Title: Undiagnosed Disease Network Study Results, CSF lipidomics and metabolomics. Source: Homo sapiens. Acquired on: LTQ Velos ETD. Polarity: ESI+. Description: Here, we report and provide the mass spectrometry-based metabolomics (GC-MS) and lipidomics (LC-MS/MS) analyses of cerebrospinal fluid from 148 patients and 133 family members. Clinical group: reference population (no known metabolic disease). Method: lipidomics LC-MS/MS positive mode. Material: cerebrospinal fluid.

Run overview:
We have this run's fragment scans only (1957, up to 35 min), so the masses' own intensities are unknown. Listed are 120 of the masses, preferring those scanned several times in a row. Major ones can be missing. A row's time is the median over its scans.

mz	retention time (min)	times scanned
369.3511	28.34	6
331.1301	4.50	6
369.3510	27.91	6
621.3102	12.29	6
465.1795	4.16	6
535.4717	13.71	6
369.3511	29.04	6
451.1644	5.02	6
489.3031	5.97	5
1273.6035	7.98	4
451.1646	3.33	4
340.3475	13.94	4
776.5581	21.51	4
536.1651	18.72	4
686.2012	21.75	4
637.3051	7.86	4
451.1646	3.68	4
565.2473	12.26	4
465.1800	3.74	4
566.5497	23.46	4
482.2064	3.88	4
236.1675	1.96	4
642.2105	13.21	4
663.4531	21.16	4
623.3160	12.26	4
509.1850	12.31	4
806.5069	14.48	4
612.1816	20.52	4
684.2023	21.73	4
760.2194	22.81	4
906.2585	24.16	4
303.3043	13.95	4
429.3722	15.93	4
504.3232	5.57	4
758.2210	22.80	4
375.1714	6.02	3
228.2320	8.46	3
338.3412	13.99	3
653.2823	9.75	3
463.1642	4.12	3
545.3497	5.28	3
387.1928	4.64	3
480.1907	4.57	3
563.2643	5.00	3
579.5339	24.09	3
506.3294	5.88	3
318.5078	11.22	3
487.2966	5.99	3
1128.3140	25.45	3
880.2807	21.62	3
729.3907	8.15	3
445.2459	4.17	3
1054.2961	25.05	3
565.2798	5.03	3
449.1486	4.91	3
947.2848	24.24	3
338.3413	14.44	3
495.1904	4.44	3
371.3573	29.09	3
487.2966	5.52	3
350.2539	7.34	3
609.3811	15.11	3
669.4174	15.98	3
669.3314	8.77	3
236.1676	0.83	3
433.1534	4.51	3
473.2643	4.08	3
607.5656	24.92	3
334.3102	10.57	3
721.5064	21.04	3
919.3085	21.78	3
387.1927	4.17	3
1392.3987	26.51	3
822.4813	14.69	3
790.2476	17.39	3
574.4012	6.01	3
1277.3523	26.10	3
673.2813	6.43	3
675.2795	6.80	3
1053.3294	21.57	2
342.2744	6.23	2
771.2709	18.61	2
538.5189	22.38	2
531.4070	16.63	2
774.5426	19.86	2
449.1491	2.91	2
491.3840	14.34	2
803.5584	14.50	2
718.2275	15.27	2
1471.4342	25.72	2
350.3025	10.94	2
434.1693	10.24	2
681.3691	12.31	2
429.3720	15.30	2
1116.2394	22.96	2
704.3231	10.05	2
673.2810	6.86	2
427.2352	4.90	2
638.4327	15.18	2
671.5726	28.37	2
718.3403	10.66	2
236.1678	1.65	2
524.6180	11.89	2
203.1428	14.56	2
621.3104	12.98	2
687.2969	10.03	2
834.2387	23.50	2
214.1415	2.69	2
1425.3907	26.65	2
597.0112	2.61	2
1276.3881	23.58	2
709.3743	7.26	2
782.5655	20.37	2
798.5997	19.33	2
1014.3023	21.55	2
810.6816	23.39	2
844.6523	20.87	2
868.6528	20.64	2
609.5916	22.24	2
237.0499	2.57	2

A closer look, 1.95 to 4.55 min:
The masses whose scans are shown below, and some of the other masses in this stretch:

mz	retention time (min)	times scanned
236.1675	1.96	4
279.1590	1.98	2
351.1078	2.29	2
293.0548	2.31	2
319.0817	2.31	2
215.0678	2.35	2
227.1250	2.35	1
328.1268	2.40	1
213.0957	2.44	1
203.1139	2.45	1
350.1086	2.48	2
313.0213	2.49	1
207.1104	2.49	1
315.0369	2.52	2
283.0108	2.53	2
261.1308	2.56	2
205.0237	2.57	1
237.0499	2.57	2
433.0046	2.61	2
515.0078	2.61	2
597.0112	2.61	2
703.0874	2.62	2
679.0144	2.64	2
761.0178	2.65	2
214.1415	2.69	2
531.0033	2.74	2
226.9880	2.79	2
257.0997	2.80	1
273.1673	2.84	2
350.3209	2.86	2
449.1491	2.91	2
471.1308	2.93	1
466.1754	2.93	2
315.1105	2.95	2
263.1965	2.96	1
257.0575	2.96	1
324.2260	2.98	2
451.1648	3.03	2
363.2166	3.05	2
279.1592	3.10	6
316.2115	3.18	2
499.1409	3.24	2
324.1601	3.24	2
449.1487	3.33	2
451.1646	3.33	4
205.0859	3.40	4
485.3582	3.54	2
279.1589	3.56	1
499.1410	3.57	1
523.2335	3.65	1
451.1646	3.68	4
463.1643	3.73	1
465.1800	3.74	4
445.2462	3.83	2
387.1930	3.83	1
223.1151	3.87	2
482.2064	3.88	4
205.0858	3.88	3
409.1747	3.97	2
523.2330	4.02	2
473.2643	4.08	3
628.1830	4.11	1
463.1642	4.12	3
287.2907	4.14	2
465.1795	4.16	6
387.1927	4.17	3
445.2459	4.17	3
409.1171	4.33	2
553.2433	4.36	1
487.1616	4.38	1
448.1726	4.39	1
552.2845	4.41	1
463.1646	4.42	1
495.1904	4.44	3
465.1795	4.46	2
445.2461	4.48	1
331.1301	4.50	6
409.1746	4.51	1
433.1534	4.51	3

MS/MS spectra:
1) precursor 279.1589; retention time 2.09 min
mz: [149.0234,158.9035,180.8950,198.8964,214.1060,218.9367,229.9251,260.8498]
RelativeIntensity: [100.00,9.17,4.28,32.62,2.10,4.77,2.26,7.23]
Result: C16H23O4+; most likely C16H22O4 as [M+H]+. No structure assigned. Likely class: Benzene and substituted derivatives.
Candidates for C16H22O4 [M+H]+, with the chance of each:
- Diisobutyl phthalate, CC(C)COC(=O)c1ccccc1C(=O)OCC(C)C: 0.20
- Octyl hydrogen phthalate, CCCCCCCCOC(=O)c1ccccc1C(=O)O: 0.07
- Dibutyl phthalate, CCCCOC(=O)c1ccccc1C(=O)OCCCC: 0.05
- other: 0.68

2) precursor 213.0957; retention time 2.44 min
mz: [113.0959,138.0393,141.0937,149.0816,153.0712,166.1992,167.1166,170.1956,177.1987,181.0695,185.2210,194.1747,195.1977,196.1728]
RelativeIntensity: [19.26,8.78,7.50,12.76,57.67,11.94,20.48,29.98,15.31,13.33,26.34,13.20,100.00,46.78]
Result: Mass differences fit CH4O to 181.0695. Low-mass fragments fit 113.0959 C7H13O+. Formula: undetermined. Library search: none.

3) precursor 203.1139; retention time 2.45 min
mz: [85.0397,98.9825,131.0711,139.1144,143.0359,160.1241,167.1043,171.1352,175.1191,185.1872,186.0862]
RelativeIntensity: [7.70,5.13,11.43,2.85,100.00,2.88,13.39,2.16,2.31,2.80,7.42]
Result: The ion is C7H15N4O3+. A better scan would help confirm this. Some main peaks are unassigned, so the spectrum may be mixed.

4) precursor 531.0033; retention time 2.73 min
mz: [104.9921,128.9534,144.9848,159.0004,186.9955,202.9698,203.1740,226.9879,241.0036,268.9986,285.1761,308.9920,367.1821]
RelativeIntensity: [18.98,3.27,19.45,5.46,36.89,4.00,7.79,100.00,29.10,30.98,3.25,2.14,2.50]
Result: Reads as inorganic or metal-containing ion. A better scan would help confirm this.

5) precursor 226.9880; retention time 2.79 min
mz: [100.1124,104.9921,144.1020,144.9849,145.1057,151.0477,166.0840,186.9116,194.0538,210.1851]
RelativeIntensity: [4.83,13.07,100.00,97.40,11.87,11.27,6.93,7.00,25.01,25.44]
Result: Reads as salt cluster ion (C4H7O5Na4+). A better scan would help confirm this.

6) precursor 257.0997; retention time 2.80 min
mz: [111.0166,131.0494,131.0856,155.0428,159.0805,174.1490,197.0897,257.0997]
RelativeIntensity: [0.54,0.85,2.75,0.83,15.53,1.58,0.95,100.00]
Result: Best ion formula, uncertain: C16H17OS+.

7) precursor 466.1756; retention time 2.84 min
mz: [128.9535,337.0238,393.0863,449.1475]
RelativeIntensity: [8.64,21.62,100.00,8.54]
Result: Formula: undetermined. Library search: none.

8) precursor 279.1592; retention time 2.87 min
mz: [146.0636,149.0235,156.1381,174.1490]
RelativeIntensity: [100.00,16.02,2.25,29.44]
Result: The ion is C16H23O4+. A better scan would help confirm this. Some main peaks are unassigned, so the spectrum may be mixed.

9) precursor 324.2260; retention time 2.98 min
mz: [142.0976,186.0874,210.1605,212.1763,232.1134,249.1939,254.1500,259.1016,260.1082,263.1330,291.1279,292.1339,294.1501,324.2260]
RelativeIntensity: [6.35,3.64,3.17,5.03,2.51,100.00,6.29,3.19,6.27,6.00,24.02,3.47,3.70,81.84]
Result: Mass differences fit C2H5NO2 to 249.1939. Low-mass fragments fit 142.0976 C6H12N3O+. Formula: undetermined. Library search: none.

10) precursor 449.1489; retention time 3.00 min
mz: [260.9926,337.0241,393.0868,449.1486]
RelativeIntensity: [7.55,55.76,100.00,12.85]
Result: Mass differences fit C4H8 to 393.0868. Tentative formulas, best first: C19H31O8P2+ 0.29. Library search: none.

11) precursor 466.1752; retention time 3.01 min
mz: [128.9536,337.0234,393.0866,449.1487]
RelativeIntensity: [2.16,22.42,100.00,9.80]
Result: Tentative formulas, best first: C28H24N3O4+ 0.71. If right, neutral C28H23N3O4, [M+H]+. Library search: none.

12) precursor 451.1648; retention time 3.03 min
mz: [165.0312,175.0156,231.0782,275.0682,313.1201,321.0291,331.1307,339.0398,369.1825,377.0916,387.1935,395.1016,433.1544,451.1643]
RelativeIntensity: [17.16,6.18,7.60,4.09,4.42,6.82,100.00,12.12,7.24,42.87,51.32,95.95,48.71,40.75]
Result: Mass differences fit H2O to 433.1544. Tentative formulas, best first: C19H33O8P2+ 0.30. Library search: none.

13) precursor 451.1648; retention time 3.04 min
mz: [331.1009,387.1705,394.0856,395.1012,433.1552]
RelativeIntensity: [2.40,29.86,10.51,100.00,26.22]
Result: Mass differences fit H2O to 433.1552. Tentative formulas, best first: C19H33O8P2+ 0.24. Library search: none.

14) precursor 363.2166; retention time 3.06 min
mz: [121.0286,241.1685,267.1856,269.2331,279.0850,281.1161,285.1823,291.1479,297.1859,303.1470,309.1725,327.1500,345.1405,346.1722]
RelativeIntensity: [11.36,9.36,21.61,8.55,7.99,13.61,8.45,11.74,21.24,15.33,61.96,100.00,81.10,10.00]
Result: The ion is C21H31O5+. A better scan would help confirm this. Some main peaks are unassigned, so the spectrum may be mixed.

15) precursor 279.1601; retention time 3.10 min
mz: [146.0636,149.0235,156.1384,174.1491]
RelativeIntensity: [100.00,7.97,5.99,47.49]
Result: Best ion formula, uncertain: C16H23O4+. A better scan would help confirm this. Some main peaks are unassigned, so the spectrum may be mixed.

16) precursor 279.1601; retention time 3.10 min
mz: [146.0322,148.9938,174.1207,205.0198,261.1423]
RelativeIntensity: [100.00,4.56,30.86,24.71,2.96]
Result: The ion is C16H23O4+. A better scan would help confirm this. Some main peaks are unassigned, so the spectrum may be mixed.

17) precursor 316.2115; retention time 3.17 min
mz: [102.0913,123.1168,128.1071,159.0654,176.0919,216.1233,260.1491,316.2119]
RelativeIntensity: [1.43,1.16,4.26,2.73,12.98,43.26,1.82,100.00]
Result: Tentatively COC(=O)CCC(=O)OCCN1C(C)(C)CC(O)CC1(C)C (C16H29NO5, [M+H]+).
Candidates for C16H29NO5 [M+H]+, with the chance of each:
- COC(=O)CCC(=O)OCCN1C(C)(C)CC(O)CC1(C)C: 0.64
- C=C(CC(=O)OC)OOCCN1C(C)(C)CC(O)CC1(C)C: 0.06
- COC(=O)CCC(=O)OCCN1C(C)(C)CCC(O)C1(C)C: 0.03
- other: 0.27

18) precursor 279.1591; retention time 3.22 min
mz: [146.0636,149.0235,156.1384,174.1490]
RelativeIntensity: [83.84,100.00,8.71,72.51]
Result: The ion is C16H23O4+. A better scan would help confirm this.

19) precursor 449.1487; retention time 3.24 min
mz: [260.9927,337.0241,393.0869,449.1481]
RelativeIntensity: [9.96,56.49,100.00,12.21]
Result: Mass differences fit C4H8 to 393.0869. Tentative formulas, best first: C19H31O8P2+ 0.41; C24H27NaO5P+ 0.09. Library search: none.

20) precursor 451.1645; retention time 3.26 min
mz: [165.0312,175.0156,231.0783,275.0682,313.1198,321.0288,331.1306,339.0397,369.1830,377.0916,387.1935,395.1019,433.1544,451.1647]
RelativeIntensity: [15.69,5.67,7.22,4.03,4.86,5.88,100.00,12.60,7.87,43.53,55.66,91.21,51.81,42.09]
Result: Mass differences fit H2O to 433.1544, C4H8 to 395.1019. Tentative formulas, best first: C19H33O8P2+ 0.54; C24H29NaO5P+ 0.09. If right, neutral C19H32O8P2, [M+H]+. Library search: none.

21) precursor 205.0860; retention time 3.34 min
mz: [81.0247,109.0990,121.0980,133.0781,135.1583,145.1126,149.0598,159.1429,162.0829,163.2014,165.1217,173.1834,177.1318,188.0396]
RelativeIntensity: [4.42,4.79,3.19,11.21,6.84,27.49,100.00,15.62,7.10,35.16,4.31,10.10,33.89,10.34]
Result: Best ion formula, uncertain: C12H13O3+. A better scan would help confirm this. Some main peaks are unassigned, so the spectrum may be mixed.

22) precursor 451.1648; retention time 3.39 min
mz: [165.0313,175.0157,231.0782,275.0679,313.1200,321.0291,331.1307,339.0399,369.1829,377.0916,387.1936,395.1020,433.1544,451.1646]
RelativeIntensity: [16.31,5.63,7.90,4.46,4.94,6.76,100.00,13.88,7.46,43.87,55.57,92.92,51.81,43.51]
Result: Mass differences fit H2O to 433.1544, C4H8 to 395.1020. Tentative formulas, best first: C19H33O8P2+ 0.34. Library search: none.

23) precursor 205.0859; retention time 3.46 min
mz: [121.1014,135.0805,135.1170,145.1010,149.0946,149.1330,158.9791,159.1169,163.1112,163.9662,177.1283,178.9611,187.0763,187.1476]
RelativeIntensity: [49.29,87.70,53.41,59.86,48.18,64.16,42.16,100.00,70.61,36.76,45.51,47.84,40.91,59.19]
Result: Mass differences fit H2O to 187.0763. Best ion formula, uncertain: C12H13O3+. A better scan would help confirm this.

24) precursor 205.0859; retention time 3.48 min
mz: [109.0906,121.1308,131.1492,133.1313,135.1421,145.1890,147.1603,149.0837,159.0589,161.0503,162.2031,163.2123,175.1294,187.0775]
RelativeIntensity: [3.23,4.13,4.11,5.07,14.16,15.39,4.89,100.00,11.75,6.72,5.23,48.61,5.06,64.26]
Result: Best ion formula, uncertain: C12H13O3+. A better scan would help confirm this. Some main peaks are unassigned, so the spectrum may be mixed.

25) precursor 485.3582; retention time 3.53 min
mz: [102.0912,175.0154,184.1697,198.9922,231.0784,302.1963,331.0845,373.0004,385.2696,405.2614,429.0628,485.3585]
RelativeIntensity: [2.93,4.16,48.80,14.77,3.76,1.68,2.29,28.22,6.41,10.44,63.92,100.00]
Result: Best ion formula, uncertain: C26H49N2O6+.

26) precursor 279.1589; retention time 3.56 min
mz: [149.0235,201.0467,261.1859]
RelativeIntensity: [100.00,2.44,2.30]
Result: C16H23O4+; most likely C16H22O4 as [M+H]+. No structure assigned. Likely class: Benzene and substituted derivatives.

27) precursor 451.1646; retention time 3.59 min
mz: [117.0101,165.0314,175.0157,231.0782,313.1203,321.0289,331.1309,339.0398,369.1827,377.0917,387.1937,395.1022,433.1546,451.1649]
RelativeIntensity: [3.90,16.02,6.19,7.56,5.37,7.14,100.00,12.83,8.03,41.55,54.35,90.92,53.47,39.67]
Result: Mass differences fit H2O to 433.1546, C4H8 to 395.1022. Tentative formulas, best first: C19H33O8P2+ 0.52. If right, neutral C19H32O8P2, [M+H]+. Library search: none.

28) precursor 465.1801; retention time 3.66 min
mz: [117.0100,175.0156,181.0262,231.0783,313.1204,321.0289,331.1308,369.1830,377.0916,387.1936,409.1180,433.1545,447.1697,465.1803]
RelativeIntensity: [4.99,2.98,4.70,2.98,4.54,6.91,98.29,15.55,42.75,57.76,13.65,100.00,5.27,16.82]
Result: Mass differences fit CH4O to 433.1545, C4H8 to 409.1180. Tentative formulas, best first: C20H35O8P2+ 0.61. If right, neutral C20H34O8P2, [M+H]+. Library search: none.

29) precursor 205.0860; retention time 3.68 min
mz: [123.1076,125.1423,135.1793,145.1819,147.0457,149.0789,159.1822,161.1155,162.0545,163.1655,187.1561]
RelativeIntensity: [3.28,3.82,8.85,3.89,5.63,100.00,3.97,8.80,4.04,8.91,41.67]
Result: Best ion formula, uncertain: C12H13O3+. A better scan would help confirm this. Some main peaks are unassigned, so the spectrum may be mixed.

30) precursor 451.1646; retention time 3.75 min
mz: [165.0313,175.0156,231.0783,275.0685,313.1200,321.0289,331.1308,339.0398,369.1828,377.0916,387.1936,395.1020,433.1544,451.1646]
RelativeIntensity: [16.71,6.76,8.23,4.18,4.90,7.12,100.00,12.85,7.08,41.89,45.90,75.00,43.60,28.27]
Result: Mass differences fit H2O to 433.1544, C4H8 to 395.1020. Tentative formulas, best first: C19H33O8P2+ 0.52. If right, neutral C19H32O8P2, [M+H]+. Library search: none.

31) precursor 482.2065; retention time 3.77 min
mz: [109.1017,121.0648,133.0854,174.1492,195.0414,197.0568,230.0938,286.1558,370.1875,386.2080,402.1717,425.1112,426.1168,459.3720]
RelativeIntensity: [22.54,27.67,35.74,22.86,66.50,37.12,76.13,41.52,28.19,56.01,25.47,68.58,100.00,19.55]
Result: Low-mass fragments fit 174.1492 C9H20NO2+, 121.0648 C8H9O+, 109.1017 C8H13+. Formula: undetermined. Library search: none.

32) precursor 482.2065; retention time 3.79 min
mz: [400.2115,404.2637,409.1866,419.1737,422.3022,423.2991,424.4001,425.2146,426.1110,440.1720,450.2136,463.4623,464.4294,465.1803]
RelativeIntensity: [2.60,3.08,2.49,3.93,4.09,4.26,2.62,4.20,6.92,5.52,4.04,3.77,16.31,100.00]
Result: Mass differences fit NH3 to 465.1803. Tentative formulas, best first: C25H32F3NO3P+ 0.15. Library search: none.

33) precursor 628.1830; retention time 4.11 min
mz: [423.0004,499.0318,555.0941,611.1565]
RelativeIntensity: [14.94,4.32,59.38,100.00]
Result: Mass differences fit NH3 to 611.1565. Tentative formulas, best first: C22H34N3O18+ 0.75; C25H35NNaO16+ 0.18. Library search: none.

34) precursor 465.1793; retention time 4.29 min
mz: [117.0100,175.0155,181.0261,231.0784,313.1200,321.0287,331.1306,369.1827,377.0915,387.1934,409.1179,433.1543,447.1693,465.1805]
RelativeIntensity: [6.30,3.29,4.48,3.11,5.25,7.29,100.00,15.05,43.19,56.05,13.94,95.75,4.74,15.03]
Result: Mass differences fit CH4O to 433.1543, C4H8 to 409.1179. Tentative formulas, best first: C20H35O8P2+ 0.68. If right, neutral C20H34O8P2, [M+H]+. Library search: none.

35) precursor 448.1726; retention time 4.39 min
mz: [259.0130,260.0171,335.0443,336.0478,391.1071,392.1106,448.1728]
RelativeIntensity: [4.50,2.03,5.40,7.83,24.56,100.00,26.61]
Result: Mass differences fit C4H8 to 392.1106. Tentative formulas, best first: C19H31NO9P+ 0.20. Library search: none.

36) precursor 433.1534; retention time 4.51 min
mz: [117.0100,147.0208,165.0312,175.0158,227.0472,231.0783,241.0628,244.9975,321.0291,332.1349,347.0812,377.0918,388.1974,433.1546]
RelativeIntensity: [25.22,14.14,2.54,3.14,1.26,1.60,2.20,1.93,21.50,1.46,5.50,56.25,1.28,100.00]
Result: Mass differences fit C4H8 to 377.0918. Best ion formula, uncertain: C19H31O7P2+.
Candidates for C19H30O7P2 [M+H]+, with the chance of each:
- CC(C)(C)c1ccc(OP2(=O)OCC3(COP(=O)(O)C3)CO2)c(C(C)(C)C)c1 (in silico): 0.16
- other: 0.84

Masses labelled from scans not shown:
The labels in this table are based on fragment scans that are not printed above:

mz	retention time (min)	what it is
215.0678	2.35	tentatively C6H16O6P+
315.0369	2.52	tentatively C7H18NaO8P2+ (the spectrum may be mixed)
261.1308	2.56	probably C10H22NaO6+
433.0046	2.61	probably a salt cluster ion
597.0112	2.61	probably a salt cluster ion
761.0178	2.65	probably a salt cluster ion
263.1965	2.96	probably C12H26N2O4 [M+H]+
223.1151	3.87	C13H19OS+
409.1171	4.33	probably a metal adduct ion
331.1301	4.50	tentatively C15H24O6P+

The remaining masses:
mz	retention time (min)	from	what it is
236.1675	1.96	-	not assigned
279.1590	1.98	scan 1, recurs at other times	probably C16H22O4 [M+H]+ (perhaps background, or a peak's tail)
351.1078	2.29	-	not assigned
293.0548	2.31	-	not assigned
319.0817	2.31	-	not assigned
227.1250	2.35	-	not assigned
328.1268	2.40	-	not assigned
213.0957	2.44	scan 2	not assigned
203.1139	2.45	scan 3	probably C7H15N4O3+ (the spectrum may be mixed)
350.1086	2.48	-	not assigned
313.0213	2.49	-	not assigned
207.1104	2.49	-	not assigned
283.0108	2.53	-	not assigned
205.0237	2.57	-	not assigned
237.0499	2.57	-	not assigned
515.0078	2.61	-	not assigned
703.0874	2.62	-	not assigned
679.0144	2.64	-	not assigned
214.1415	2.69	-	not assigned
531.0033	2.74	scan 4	probably an inorganic or metal-containing ion
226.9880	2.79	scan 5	probably a salt cluster ion
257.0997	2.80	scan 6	tentatively C16H17OS+
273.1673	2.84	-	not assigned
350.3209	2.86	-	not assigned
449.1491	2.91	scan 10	not assigned
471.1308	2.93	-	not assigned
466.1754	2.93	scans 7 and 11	not assigned
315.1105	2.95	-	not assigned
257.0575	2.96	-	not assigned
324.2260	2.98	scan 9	not assigned
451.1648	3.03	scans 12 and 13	not assigned
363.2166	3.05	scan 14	probably C21H31O5+ (the spectrum may be mixed)
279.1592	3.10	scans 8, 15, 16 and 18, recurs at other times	probably C16H23O4+ (the spectrum may be mixed) (perhaps background, or a peak's tail)
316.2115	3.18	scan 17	tentatively COC(=O)CCC(=O)OCCN1C(C)(C)CC(O)CC1(C)C, C16H29NO5 [M+H]+, usually a lab contaminant
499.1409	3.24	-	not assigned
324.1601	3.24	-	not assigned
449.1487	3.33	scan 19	not assigned
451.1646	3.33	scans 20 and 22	not assigned
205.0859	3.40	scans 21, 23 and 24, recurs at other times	tentatively C12H13O3+ (the spectrum may be mixed) (perhaps background, or a peak's tail)
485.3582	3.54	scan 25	tentatively C26H49N2O6+
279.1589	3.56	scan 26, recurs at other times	probably C16H22O4 [M+H]+ (perhaps background, or a peak's tail)
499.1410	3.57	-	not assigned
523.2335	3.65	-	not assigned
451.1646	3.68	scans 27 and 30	not assigned
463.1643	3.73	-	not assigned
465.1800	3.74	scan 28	not assigned
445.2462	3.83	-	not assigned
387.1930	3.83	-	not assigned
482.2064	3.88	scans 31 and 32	not assigned
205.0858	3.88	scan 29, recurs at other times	tentatively C12H13O3+ (the spectrum may be mixed) (perhaps background, or a peak's tail)
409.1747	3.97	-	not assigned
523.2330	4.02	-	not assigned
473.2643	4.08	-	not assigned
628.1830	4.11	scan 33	not assigned
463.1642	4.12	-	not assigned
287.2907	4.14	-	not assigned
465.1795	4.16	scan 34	not assigned
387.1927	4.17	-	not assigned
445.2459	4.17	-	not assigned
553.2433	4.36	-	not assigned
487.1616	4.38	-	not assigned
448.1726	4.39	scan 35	not assigned
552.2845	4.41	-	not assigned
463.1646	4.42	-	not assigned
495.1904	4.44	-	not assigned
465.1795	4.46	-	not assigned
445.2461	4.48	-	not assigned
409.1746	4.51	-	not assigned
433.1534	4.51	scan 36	tentatively C19H31O7P2+